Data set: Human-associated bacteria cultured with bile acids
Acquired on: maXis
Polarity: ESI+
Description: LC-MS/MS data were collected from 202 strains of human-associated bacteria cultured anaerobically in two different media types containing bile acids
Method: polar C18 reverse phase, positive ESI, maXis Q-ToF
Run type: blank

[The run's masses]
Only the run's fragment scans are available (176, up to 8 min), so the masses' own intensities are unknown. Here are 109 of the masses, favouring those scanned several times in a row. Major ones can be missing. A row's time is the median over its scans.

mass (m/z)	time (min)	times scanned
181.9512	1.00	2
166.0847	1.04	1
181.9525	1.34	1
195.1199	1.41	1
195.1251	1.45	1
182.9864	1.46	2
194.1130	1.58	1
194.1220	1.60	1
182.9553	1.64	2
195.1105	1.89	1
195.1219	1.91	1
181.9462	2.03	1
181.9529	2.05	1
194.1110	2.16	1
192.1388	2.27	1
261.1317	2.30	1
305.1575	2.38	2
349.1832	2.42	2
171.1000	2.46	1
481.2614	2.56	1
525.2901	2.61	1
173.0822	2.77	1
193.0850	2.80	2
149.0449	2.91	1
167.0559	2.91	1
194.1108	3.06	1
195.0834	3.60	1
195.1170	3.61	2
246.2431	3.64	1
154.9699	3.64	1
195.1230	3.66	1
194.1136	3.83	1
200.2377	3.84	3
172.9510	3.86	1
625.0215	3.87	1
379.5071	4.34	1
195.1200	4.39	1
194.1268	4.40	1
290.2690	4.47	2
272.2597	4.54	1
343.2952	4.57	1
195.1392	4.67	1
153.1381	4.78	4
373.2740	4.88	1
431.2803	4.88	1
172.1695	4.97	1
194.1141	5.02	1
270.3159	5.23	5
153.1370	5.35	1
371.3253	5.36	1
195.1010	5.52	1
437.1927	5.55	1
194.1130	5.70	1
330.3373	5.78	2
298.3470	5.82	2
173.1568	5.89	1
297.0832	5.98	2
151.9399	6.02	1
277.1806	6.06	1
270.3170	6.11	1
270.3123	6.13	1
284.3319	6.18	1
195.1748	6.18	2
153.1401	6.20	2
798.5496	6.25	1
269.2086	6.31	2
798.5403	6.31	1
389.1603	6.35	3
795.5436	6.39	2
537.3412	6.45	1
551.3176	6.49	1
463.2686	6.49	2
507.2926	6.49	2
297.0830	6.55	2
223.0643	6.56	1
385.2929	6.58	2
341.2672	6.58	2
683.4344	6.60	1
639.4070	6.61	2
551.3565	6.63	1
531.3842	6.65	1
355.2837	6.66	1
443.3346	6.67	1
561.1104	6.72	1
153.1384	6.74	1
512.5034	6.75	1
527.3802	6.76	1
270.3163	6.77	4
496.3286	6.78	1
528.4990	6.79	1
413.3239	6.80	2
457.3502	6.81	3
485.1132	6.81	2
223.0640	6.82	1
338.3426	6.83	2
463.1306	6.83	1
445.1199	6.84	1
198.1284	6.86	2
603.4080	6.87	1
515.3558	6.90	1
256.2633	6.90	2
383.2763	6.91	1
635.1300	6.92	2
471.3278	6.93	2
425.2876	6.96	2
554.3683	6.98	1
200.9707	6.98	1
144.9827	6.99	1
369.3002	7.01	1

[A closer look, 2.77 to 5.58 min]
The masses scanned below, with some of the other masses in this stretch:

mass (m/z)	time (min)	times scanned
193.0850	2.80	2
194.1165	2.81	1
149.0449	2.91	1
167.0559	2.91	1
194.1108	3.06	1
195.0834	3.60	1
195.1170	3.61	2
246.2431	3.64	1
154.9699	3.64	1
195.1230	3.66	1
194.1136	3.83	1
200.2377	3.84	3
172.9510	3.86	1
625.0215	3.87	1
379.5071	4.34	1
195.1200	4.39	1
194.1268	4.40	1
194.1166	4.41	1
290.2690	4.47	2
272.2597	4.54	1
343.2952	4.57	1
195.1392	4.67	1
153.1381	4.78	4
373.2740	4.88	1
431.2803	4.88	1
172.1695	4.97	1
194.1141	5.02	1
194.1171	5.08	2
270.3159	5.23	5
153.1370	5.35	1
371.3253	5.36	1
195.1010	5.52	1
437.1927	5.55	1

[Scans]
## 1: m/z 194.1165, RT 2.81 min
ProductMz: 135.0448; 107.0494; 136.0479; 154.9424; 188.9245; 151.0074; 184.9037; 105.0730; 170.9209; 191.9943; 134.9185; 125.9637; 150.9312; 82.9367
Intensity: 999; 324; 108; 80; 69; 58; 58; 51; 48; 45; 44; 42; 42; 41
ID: Composition C11H16NO2+; not identified further. This scan alone may not settle the call.
Annotated peaks:
  m/z 107.0494 C7H7O+ (loss of C4H9NO)
  m/z 135.0448 C8H7O2+ (loss of C3H9N)
Possible structures for C11H16NO2 [M]+ (probability):
  (4-carboxyphenyl)methyl-trimethylazanium, C[N+](C)(C)Cc1ccc(C(=O)O)cc1: 0.24
  something else: 0.76

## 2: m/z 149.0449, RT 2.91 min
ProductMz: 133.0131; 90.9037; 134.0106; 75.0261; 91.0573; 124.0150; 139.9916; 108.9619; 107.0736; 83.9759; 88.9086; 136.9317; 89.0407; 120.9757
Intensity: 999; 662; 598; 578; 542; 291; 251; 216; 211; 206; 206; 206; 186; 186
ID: Composition C5H9O5+; not identified further. This scan alone may not settle the call. Much of the strong signal is not assigned to this ion.

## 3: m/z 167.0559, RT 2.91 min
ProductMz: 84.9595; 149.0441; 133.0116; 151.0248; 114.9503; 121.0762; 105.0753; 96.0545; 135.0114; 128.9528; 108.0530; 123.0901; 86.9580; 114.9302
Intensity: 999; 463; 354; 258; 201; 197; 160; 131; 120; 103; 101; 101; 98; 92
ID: Ion formula probably C5H11O6+. This scan alone may not settle the call. Much of the strong signal is not assigned to this ion.

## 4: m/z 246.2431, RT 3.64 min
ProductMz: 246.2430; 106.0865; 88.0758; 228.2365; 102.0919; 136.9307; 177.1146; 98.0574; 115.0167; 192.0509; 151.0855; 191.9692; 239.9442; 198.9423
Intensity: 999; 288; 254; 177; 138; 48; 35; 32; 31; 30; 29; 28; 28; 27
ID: C14H32NO2+; most likely C14H31NO2 as [M+H]+. No structure assigned. This scan alone may not settle the call.
Annotated peaks:
  m/z 88.0758 C4H10NO+
  m/z 102.0919 C5H12NO+
  m/z 106.0865 C4H12NO2+
  m/z 246.2430 C14H32NO2+ (precursor)
Possible structures (probability):
  2-[decyl(2-hydroxyethyl)amino]ethanol, CCCCCCCCCCN(CCO)CCO as [M+H]+: 0.36
  Myristic acid, CCCCCCCCCCCCCC(=O)O as [M+NH4]+: 0.14
  something else: 0.50

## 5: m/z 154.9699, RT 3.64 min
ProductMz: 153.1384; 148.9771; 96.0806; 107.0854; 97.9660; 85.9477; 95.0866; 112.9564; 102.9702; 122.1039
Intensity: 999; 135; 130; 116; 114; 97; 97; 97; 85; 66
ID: No formula scored well. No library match.

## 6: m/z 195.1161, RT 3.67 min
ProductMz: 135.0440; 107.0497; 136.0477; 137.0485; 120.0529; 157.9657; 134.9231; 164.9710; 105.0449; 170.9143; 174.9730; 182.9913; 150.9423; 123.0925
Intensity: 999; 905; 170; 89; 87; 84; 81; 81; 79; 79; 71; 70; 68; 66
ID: No formula scored well. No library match.

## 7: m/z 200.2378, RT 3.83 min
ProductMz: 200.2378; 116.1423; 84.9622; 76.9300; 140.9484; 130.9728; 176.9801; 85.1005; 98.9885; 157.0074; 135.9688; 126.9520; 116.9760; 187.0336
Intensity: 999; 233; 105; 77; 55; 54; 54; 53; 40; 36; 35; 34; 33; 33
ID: Ion formula probably C13H30N+.

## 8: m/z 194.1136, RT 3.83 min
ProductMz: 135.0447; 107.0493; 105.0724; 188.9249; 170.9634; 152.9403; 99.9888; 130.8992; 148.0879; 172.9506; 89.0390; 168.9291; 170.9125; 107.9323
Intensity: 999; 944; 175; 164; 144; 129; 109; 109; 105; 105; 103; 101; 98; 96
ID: No formula scored well. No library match.

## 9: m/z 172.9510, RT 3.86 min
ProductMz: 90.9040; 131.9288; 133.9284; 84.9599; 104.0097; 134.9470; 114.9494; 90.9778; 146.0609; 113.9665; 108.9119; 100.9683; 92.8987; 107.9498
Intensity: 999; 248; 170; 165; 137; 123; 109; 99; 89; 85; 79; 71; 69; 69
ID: Likely inorganic or metal-containing ion.

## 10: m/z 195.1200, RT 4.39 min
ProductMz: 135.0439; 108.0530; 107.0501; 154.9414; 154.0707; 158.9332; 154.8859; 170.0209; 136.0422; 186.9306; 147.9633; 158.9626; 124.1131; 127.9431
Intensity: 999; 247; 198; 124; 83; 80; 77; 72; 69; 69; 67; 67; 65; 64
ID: No formula scored well. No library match.

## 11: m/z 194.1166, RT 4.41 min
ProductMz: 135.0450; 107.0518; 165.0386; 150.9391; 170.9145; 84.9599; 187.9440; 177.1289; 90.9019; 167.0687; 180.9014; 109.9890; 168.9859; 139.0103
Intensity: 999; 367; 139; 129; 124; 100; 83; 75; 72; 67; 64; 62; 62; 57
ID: Composition C11H16NO2+; not identified further. This scan alone may not settle the call.
Annotated peaks:
  m/z 135.0450 C8H7O2+ (loss of C3H9N)

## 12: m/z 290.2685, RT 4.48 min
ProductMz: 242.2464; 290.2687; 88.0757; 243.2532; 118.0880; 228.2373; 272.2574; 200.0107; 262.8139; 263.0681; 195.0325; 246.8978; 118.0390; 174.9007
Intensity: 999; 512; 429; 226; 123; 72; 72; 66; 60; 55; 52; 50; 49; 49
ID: Composition C16H36NO3+; not identified further. This scan alone may not settle the call.
Annotated peaks:
  m/z 88.0757 C4H10NO+
  m/z 242.2464 C15H32NO+ (loss of CH4O2)
  m/z 272.2574 C16H34NO2+ (loss of H2O)
  m/z 290.2687 C16H36NO3+ (precursor)

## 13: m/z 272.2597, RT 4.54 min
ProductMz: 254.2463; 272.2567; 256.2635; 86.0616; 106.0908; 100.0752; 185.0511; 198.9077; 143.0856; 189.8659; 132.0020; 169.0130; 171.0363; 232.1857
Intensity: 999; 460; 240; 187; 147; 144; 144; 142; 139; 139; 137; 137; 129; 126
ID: Composition C16H34NO2+; not identified further. This scan alone may not settle the call.

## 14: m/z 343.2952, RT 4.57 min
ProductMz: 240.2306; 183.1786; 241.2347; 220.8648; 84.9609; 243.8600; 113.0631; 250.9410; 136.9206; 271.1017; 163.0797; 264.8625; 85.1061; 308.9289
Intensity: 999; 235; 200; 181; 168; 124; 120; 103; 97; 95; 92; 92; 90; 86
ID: Ion formula probably C19H39N2O3+. Much of the strong signal is not assigned to this ion.

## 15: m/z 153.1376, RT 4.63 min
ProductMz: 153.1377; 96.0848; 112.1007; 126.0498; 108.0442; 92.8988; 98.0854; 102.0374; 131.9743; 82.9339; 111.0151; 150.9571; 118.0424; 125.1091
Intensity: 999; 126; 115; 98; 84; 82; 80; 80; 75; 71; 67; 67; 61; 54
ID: Ion formula probably C9H17N2+. This scan alone may not settle the call.

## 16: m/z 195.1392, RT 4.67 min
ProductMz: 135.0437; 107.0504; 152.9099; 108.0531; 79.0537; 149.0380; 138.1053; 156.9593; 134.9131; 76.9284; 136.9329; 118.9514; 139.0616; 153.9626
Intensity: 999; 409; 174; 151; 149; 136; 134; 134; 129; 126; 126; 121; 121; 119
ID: Ion formula probably C12H19O2+. This scan alone may not settle the call. Much of the strong signal is not assigned to this ion.

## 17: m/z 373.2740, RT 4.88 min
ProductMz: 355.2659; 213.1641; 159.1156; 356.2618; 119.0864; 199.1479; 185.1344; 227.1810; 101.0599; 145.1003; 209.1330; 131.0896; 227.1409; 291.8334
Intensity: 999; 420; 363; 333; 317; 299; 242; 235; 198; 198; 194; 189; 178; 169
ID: Composition C24H37O3+; not identified further. Much of the strong signal is not assigned to this ion.

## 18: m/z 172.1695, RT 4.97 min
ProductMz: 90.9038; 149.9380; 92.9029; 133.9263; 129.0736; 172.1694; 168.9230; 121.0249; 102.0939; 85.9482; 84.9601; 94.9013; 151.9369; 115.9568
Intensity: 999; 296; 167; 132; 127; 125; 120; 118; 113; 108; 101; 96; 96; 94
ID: Ion formula probably C10H22NO+. The call may need more than this one scan. Much of the strong signal is not assigned to this ion.

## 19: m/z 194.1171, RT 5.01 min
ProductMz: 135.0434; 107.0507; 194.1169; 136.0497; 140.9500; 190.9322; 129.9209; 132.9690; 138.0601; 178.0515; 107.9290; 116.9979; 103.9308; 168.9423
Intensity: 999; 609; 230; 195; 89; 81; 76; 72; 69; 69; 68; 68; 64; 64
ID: Ion formula probably C11H16NO2+. This scan alone may not settle the call.
Annotated peaks:
  m/z 135.0434 C8H7O2+ (loss of C3H9N)
  m/z 194.1169 C11H16NO2+ (precursor)

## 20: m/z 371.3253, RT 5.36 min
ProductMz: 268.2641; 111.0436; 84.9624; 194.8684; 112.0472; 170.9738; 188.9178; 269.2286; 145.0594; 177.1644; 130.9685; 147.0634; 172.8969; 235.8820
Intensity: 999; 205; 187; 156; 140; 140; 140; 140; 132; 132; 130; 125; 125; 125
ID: Ion formula probably C21H43N2O3+. This scan alone may not settle the call. Much of the strong signal is not assigned to this ion.

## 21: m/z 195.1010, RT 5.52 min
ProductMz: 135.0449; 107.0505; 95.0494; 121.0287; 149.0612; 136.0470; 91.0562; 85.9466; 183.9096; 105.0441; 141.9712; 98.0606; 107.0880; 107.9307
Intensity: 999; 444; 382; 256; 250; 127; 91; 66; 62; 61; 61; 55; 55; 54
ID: C11H15O3+; most likely C11H14O3 as [M+H]+. No structure assigned. This scan alone may not settle the call.
Annotated peaks:
  m/z 95.0494 C6H7O+
  m/z 121.0287 C7H5O2+ (loss of C4H10O)
  m/z 135.0449 C8H7O2+ (loss of C3H8O)

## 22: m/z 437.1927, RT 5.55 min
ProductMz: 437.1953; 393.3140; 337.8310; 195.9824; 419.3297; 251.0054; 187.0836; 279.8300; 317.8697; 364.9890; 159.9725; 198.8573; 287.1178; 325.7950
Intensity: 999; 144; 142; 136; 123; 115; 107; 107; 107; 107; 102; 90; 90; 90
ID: Ion formula probably C24H30NaO6+. This scan alone may not settle the call. Much of the strong signal is not assigned to this ion.

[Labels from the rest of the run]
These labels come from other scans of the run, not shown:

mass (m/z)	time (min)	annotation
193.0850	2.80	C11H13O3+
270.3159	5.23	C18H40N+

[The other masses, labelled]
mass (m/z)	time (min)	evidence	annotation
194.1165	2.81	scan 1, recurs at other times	probably C11H16NO2+ (perhaps background, or a peak's tail)
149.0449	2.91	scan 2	probably C5H9O5+ (the spectrum may be mixed)
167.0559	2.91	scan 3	tentatively C5H11O6+ (the spectrum may be mixed)
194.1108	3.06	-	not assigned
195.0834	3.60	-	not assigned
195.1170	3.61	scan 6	not assigned
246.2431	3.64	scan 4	probably C14H31NO2 [M+H]+
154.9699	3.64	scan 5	not assigned
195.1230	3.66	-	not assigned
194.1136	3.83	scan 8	not assigned
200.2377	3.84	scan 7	tentatively C13H30N+
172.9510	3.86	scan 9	probably an inorganic or metal-containing ion
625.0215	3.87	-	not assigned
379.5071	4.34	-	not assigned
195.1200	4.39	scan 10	not assigned
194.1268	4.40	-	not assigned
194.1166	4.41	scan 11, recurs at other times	probably C11H16NO2+ (perhaps background, or a peak's tail)
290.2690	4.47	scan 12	probably C16H36NO3+
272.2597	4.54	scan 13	probably C16H34NO2+
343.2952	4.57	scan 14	tentatively C19H39N2O3+ (the spectrum may be mixed)
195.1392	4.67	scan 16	tentatively C12H19O2+ (the spectrum may be mixed)
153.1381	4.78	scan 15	tentatively C9H17N2+
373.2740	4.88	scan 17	probably C24H37O3+ (the spectrum may be mixed)
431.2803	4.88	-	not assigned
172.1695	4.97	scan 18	tentatively C10H22NO+ (the spectrum may be mixed)
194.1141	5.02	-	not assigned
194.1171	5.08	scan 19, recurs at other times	tentatively C11H16NO2+ (perhaps background, or a peak's tail)
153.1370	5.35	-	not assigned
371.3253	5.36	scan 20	tentatively C21H43N2O3+ (the spectrum may be mixed)
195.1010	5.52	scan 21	probably C11H14O3 [M+H]+
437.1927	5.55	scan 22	tentatively C24H30NaO6+ (the spectrum may be mixed)